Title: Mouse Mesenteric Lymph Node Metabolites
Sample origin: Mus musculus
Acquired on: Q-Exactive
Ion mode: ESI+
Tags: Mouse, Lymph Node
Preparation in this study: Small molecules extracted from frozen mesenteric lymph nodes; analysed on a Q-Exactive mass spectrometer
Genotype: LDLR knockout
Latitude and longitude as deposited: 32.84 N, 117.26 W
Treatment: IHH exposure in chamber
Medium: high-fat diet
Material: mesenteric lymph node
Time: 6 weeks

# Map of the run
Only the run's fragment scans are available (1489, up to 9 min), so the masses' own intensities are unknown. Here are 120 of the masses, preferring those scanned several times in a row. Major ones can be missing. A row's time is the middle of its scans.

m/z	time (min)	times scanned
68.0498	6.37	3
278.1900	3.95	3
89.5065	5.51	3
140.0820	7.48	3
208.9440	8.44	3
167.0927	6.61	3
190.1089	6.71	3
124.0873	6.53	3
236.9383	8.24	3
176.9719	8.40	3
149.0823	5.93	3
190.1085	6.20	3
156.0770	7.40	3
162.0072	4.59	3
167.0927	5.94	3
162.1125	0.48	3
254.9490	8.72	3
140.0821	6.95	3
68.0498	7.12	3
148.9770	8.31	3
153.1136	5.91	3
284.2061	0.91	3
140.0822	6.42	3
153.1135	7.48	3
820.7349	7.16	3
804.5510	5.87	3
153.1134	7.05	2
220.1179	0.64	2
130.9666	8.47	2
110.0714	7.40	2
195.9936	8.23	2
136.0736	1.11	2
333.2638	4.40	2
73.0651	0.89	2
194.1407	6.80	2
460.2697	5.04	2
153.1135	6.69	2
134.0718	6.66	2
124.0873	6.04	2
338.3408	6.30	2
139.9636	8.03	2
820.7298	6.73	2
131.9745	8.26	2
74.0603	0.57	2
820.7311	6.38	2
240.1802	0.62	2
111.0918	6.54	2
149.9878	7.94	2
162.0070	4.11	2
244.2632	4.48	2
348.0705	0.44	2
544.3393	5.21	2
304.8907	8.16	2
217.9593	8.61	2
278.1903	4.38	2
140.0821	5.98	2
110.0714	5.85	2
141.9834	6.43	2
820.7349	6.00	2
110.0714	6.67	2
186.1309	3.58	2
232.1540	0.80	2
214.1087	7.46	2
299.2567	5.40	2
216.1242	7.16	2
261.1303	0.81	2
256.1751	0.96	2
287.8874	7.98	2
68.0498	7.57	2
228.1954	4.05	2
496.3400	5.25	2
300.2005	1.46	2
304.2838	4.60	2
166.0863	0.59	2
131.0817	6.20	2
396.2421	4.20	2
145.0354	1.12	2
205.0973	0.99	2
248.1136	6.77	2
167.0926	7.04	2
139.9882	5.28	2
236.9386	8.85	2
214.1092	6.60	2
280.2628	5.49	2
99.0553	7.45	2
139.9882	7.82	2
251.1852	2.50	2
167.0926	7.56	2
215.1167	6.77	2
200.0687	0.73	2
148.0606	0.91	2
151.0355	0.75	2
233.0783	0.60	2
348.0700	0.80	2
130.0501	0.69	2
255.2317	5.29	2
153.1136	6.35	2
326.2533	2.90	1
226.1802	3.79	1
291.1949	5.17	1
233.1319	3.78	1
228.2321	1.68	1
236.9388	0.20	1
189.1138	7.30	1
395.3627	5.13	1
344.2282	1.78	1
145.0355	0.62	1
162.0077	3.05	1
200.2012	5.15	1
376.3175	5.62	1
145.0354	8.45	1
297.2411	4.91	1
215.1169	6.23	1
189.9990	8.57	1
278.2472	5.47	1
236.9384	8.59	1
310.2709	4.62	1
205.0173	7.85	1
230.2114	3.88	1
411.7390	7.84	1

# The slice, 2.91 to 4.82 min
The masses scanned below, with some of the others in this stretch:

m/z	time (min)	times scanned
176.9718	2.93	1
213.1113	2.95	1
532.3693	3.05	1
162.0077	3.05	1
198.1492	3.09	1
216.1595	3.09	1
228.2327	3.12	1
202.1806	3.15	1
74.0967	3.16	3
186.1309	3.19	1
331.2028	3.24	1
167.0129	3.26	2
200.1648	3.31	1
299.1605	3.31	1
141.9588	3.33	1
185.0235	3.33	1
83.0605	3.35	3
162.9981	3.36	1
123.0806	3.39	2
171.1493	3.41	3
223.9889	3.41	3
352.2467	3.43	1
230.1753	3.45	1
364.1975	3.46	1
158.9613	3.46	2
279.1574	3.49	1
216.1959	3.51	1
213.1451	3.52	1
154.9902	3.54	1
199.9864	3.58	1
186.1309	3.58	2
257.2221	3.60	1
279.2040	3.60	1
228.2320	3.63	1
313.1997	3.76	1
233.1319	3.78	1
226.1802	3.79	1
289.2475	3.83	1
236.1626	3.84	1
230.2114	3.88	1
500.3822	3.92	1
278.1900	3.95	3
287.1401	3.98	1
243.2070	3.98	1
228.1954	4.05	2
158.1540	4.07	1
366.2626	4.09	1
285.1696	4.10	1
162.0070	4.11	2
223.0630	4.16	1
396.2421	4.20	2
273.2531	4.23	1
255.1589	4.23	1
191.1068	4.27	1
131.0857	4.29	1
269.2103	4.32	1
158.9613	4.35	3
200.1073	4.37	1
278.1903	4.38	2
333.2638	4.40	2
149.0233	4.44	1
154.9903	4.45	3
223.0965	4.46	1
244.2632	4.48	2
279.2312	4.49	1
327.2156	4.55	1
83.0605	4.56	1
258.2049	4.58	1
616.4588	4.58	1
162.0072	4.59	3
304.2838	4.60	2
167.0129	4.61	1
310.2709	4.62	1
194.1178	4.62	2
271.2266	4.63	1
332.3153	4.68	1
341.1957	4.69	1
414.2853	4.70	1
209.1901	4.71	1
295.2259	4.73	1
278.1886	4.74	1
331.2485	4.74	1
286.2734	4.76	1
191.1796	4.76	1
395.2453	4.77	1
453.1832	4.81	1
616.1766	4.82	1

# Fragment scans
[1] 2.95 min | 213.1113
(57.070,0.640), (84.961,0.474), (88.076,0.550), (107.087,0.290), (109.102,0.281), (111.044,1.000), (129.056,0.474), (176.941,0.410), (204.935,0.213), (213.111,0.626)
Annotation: Small ions: 109.102 C8H13+, 107.087 C8H11+, 88.076 C4H10NO+, 57.070 C4H9+. Formula: undetermined. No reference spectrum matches.

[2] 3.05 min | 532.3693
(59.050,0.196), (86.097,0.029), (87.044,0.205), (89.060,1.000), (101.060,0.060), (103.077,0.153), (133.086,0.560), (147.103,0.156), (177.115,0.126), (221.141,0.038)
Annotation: Ion C24H54NO11+, likely [M+NH4]+ of C24H50O11; structure open. (p = 0.89). Class: Organooxygen compounds.
Peak assignments: 59.050 C3H7O+; 87.044 C4H7O2+; 89.060 C4H9O2+; 101.060 C5H9O2+; 133.086 C6H13O3+; 177.115 C11H15NO+•
Ranked candidates for C24H50O11 [M+NH4]+: COCCOCCOCCOCCOCCOCCOCCOCCOCCOCCOC(C)C, p=17%; other, p=83%

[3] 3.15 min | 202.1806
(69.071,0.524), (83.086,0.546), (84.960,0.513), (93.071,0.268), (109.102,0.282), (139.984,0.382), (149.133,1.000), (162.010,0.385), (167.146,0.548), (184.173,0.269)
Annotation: Ion C11H24NO2+, likely [M+NH4]+ of C11H20O2; structure open. (p = 0.76).
Peak assignments: 69.071 C5H9+; 83.086 C6H11+; 93.071 C7H9+; 109.102 C8H13+; 149.133 C11H17+ (2 H2O + NH3 lost)

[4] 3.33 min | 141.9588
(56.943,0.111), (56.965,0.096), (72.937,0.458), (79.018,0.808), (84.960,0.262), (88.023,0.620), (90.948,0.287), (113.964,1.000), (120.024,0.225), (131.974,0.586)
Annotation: Likely inorganic or metal-containing ion. (p = 0.80)

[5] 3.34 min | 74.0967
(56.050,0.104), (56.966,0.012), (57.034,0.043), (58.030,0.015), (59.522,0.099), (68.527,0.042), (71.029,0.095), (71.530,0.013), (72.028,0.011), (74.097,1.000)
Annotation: Best ion formula, uncertain: C4H12N+.

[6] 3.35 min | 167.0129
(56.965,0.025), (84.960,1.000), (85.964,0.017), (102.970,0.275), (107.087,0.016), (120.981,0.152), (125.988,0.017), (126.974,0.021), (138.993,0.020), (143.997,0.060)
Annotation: Reads as calcium adduct ion (CaC5H7N2O2+). (p = 0.89)

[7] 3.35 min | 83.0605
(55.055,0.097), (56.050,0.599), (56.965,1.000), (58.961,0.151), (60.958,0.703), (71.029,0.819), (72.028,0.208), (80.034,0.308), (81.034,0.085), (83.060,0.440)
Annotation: Best ion formula, uncertain: C4H7N2+. The call may need more than this one scan. Much of the strong signal is not assigned to this ion.

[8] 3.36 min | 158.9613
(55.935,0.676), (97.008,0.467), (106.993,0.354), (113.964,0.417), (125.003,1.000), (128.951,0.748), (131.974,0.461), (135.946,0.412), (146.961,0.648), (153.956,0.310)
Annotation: Likely salt cluster ion. (p = 0.80)

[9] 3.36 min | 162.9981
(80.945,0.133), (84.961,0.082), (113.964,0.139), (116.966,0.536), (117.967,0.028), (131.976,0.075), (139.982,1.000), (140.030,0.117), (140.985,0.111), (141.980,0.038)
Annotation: Likely inorganic or metal-containing ion. (p = 0.80)

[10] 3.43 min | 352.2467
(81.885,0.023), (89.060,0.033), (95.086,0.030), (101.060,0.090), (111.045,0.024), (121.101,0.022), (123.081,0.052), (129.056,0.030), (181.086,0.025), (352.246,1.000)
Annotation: Small ions: 129.056 C6H9O3+, 123.081 C8H11O+, 121.101 C9H13+, 101.060 C5H9O2+, 95.086 C7H11+, 89.060 C4H9O2+. Commonly read as 89.060 (polyethylene glycol unit), though other structures fit. Formula candidates: C20H34NO4+, score 0.39. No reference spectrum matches.

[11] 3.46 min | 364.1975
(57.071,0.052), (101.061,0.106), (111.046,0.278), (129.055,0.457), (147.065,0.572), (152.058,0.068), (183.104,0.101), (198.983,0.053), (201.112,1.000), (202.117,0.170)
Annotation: Tentatively 6-[4-(5-carboxypentanoyloxy)butoxy]-6-oxohexanoic acid, O=C(O)CCCCC(=O)OCCCCOC(=O)CCCCC(=O)O (C16H26O8, [M+NH4]+). (p = 0.61). Class: Carboxylic acids and derivatives.
Peak assignments: 57.071 C4H9+; 101.061 C5H9O2+; 129.055 C6H9O3+; 147.065 C6H11O4+; 183.104 C13H13N+•; 201.112 C10H17O4+
Ranked candidates for C16H26O8 [M+NH4]+: 6-[4-(5-carboxypentanoyloxy)butoxy]-6-oxohexanoic acid, O=C(O)CCCCC(=O)OCCCCOC(=O)CCCCC(=O)O, p=61%; 6-[3-(5-carboxypentanoyloxy)butoxy]-6-oxohexanoic acid, CC(CCOC(=O)CCCCC(=O)O)OC(=O)CCCCC(=O)O, p=15%; other, p=24%

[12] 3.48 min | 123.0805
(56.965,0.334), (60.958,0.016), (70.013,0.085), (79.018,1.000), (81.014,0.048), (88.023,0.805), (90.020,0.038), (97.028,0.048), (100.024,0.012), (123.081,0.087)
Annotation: Ion C8H11O+, likely [M+H]+ of C8H10O; structure open. Much of the strong signal is not assigned to this ion.

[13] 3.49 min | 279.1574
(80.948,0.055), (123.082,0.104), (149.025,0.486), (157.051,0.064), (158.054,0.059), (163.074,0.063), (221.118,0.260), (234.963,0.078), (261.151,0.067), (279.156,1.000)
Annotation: Ion formula C14H24NaO4+; adduct and structure open. This scan alone may not settle the call.

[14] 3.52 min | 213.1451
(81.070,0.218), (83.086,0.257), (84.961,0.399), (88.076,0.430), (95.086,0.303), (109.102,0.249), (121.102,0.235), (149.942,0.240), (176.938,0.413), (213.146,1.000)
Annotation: Best ion formula, uncertain: C10H22NaO3+. Another ion of the same compound would help confirm this.

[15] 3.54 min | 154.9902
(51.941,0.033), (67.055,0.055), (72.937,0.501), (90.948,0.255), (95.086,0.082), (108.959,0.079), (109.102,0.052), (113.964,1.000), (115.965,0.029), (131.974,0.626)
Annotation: Likely inorganic or metal-containing ion. (p = 0.80)

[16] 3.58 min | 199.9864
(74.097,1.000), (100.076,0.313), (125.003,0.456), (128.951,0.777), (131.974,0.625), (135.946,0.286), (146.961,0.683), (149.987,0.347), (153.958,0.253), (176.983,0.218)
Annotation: Likely inorganic or metal-containing ion. (p = 0.80)

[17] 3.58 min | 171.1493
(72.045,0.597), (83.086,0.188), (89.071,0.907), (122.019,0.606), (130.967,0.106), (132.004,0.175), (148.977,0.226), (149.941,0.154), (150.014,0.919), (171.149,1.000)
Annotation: Ion formula C9H19N2O+; adduct and structure open. This scan alone may not settle the call.

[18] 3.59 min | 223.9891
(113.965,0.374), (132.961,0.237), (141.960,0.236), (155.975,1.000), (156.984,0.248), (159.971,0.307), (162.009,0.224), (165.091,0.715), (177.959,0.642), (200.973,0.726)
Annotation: Likely inorganic or metal-containing ion. (p = 0.80)

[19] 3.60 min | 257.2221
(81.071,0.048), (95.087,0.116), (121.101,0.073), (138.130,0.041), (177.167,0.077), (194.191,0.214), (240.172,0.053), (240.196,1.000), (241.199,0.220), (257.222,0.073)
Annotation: Ion C14H29N2O2+, likely [M+H]+ of C14H28N2O2; structure open. (p = 0.78). Class: Fatty Acyls.
Peak assignments: 81.071 C6H9+; 95.087 C7H11+; 121.101 C9H13+; 194.191 C13H24N+ (CH5NO2 lost); 240.196 C14H26NO2+ (NH3 lost); 257.222 C14H29N2O2+ precursor
Ranked candidates: tetradecanediamide, NC(=O)CCCCCCCCCCCCC(N)=O as [M+H]+, p=44%; 13-cyanotridecanoic acid, N#CCCCCCCCCCCCCC(=O)O as [M+NH4]+, p=7%; other, p=49%

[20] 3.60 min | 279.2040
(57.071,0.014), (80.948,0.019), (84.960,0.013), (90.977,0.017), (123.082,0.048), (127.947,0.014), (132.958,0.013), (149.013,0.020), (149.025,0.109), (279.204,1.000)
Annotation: Comes out with scan 19, and the two masses fit one molecule, C14H28N2O2, as [M+H]+ there and [M+Na]+ here. That would make the ion C14H28N2NaO2+.

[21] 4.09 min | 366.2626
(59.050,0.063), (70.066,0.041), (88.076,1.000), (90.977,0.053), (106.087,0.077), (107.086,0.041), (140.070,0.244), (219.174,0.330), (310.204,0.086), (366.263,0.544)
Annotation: Ion C21H36NO4+, likely [M+H]+ of C21H35NO4; structure open. This scan alone may not settle the call. (p = 0.84).
Peak assignments: 59.050 C3H7O+; 70.066 C4H8N+; 88.076 C4H10NO+; 106.087 C4H12NO2+; 107.086 C8H11+; 140.070 C7H10NO2+; 219.174 C15H23O+; 366.263 C21H36NO4+ precursor
Ranked candidates for C21H35NO4 [M+H]+: CC(C)(C)c1cc(CCC(=O)N(CCO)CCO)cc(C(C)(C)C)c1O, p=13%; CC(C)(C)c1cc(CCC(=O)OCCNCCO)cc(C(C)(C)C)c1O (in silico), p=11%; other, p=76%

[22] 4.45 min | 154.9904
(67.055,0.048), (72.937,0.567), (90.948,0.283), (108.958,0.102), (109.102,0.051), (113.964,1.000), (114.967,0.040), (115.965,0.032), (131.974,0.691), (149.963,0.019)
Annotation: Likely inorganic or metal-containing ion. (p = 0.80)

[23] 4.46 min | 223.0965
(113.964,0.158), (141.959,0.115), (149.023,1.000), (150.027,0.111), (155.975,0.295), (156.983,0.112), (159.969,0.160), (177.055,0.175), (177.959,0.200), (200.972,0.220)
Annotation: Diethyl phthalate, CCOC(=O)c1ccccc1C(=O)OCC; C12H14O4, [M+H]+. No standard was run. Much of the strong signal is not assigned to this ion.

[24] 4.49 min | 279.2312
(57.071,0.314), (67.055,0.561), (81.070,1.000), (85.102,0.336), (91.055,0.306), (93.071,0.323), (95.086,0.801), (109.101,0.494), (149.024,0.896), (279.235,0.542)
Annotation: Small ions: 109.101 C8H13+, 95.086 C7H11+, 93.071 C7H9+, 91.055 C7H7+, 85.102 C6H13+, 81.070 C6H9+, 67.055 C5H7+, 57.071 C4H9+. Commonly read as 91.055 (benzyl or tropylium), though other structures fit. Formula: undetermined. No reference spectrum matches.

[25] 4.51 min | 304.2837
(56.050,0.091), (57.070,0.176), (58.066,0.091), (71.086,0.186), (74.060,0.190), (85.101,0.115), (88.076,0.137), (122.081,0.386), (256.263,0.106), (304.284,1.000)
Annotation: Ion C17H38NO3+, likely [M+H]+ of C17H37NO3; structure open. (p = 0.83). Class: Organonitrogen compounds.
Peak assignments: 56.050 C3H6N+; 57.070 C4H9+; 58.066 C3H8N+; 71.086 C5H11+; 74.060 C3H8NO+; 85.101 C6H13+; 88.076 C4H10NO+; 122.081 C4H12NO3+; 256.263 C16H34NO+ (CH4O2 lost); 304.284 C17H38NO3+ precursor
Ranked candidates for C17H37NO3 [M+H]+: N,N-bis(2-hydroxyethyl)tridecan-1-amine oxide, CCCCCCCCCCCCC[N+]([O-])(CCO)CCO, p=49%; other, p=51%

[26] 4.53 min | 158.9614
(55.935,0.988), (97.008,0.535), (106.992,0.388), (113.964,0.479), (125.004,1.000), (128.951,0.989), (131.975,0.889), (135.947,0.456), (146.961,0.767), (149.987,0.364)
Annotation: Likely salt cluster ion. (p = 0.80)

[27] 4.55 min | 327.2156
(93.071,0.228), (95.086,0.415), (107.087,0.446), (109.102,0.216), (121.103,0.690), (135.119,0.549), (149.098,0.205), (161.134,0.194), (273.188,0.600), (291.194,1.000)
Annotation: Best ion formula, uncertain: C18H31O5+.

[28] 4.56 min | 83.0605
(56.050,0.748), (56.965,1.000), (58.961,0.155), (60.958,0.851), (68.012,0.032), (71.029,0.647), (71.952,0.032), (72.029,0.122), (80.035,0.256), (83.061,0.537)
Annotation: Best ion formula, uncertain: C4H7N2+. The call may need more than this one scan. Much of the strong signal is not assigned to this ion.

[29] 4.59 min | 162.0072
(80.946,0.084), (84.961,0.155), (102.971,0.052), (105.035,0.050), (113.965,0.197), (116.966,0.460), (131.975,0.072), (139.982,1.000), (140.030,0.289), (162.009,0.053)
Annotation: Likely inorganic or metal-containing ion. (p = 0.80)

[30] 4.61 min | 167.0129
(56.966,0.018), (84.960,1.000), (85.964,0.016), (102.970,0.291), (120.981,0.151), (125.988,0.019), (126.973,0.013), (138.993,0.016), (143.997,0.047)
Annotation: Reads as calcium adduct ion (CaC5H7N2O2+). (p = 0.89)

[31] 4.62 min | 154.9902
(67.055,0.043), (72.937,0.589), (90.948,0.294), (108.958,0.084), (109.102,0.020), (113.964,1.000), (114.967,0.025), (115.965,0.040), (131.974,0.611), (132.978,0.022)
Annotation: Likely inorganic or metal-containing ion. (p = 0.80)

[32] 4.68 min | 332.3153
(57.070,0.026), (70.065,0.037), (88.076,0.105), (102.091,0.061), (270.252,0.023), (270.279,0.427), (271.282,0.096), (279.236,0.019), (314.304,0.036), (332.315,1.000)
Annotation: Ion C19H42NO3+, likely [M+H]+ of C19H41NO3; structure open. (p = 0.89). Class: Organonitrogen compounds.
Peak assignments: 57.070 C4H9+; 70.065 C4H8N+; 88.076 C4H10NO+; 102.091 C5H12NO+; 270.279 C17H36NO+ (C2H6O2 lost); 314.304 C19H40NO2+ (H2O lost); 332.315 C19H42NO3+ precursor
Ranked candidates for C19H41NO3 [M+H]+: CCCCCCCCCCCCCN(CCO)CCOCCO (in silico), p=20%; other, p=80%

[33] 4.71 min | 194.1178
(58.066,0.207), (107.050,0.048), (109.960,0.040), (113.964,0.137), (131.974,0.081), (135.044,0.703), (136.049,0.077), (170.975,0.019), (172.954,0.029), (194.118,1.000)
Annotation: Ion C11H16NO2+, likely [M+H]+ of C11H15NO2; structure open. This scan alone may not settle the call. (p = 0.81).
Peak assignments: 58.066 C3H8N+; 135.044 C8H7O2+ (C3H9N lost); 194.118 C11H16NO2+ precursor

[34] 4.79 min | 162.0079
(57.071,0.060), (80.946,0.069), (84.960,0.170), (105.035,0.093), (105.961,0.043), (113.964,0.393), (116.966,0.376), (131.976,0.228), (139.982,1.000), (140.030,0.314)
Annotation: Likely inorganic or metal-containing ion. (p = 0.80)

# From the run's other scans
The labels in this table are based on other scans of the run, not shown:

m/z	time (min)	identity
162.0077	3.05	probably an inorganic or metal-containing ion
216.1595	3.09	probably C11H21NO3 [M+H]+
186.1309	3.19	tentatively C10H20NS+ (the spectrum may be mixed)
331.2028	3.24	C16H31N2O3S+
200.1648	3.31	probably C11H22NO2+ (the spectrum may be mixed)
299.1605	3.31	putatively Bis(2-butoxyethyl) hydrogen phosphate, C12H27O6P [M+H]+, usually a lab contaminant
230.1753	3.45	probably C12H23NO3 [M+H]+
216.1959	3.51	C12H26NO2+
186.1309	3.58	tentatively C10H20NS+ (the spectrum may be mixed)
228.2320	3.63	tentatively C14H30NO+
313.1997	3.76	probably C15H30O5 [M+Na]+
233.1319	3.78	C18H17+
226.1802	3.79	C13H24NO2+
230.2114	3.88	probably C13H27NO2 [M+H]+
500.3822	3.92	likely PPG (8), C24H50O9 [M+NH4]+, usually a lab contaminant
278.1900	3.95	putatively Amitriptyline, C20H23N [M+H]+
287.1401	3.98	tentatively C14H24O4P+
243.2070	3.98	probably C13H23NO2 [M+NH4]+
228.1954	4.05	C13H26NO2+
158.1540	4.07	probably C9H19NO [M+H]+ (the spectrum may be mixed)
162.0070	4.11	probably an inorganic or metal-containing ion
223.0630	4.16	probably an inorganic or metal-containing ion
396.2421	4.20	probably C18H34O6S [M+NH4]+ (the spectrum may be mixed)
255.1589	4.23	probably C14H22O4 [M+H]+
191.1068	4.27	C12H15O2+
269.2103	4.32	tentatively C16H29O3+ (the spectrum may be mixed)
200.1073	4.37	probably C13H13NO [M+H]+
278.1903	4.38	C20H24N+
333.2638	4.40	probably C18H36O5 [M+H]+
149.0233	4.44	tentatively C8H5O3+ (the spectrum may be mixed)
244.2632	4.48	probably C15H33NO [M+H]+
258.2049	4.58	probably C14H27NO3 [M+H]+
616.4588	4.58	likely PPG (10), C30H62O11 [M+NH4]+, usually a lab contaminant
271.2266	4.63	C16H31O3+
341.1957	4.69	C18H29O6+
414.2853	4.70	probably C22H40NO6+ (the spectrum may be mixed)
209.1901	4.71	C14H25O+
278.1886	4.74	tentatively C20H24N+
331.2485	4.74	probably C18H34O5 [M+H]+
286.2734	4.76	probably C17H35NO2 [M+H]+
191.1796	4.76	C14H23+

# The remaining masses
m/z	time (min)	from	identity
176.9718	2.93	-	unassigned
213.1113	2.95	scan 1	unassigned
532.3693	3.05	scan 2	probably C24H50O11 [M+NH4]+
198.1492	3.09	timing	probably [M+H-H2O]+ of the molecule that gives 216.1595 (C11H21NO3)
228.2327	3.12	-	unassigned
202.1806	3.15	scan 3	probably C11H20O2 [M+NH4]+
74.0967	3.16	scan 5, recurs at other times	tentatively C4H12N+ (perhaps background, or a peak's tail)
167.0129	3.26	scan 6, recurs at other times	probably a calcium adduct ion (perhaps background, or a peak's tail)
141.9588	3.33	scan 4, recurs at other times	probably an inorganic or metal-containing ion (perhaps background, or a peak's tail)
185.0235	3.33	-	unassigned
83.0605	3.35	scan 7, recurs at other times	tentatively C4H7N2+ (the spectrum may be mixed) (perhaps background, or a peak's tail)
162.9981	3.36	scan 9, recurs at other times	probably an inorganic or metal-containing ion (perhaps background, or a peak's tail)
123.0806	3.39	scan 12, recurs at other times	probably C8H10O [M+H]+ (the spectrum may be mixed) (perhaps background, or a peak's tail)
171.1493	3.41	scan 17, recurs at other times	probably C9H19N2O+ (perhaps background, or a peak's tail)
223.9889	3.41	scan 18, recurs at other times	probably an inorganic or metal-containing ion (perhaps background, or a peak's tail)
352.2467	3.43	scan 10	unassigned
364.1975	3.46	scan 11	tentatively 6-[4-(5-carboxypentanoyloxy)butoxy]-6-oxohexanoic acid, C16H26O8 [M+NH4]+, usually a lab contaminant
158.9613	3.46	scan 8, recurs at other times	probably a salt cluster ion (perhaps background, or a peak's tail)
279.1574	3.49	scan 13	probably C14H24NaO4+
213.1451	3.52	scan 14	tentatively C10H22NaO3+
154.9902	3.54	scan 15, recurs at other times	probably an inorganic or metal-containing ion (perhaps background, or a peak's tail)
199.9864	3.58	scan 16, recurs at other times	probably an inorganic or metal-containing ion (perhaps background, or a peak's tail)
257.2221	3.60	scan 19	probably C14H28N2O2 [M+H]+
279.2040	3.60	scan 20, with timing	probably [M+Na]+ of the molecule that gives 257.2221 (C14H28N2O2)
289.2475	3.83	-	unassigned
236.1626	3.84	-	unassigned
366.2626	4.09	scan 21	probably C21H35NO4 [M+H]+
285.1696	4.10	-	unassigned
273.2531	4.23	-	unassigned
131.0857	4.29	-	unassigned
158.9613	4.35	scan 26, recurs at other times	probably a salt cluster ion (perhaps background, or a peak's tail)
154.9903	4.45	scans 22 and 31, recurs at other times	probably an inorganic or metal-containing ion (perhaps background, or a peak's tail)
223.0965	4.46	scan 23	likely Diethyl phthalate, C12H14O4 [M+H]+ (the spectrum may be mixed), usually a lab contaminant
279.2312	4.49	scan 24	unassigned
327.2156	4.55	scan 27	tentatively C18H31O5+
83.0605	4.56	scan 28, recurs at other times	tentatively C4H7N2+ (the spectrum may be mixed) (perhaps background, or a peak's tail)
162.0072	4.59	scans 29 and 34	probably an inorganic or metal-containing ion
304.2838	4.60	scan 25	probably C17H37NO3 [M+H]+
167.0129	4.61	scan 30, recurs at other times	probably a calcium adduct ion (perhaps background, or a peak's tail)
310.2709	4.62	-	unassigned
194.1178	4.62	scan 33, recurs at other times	probably C11H15NO2 [M+H]+ (perhaps background, or a peak's tail)
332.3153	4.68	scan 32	probably C19H41NO3 [M+H]+
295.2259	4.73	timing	probably [M+H-2H2O]+ of the molecule that gives 331.2485 (C18H34O5)
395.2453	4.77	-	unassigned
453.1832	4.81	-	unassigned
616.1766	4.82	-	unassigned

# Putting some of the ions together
- At 3.09 min, 2 masses probably come from one molecule, C11H21NO3: 216.1595 [M+H]+ and 198.1492 [M+H-H2O]+.
- At 3.60 min, 2 masses probably come from one molecule, C14H28N2O2: 257.2221 [M+H]+ and 279.2040 [M+Na]+.
- At 4.74 min, 2 masses probably come from one molecule, C18H34O5: 331.2485 [M+H]+ and 295.2259 [M+H-2H2O]+.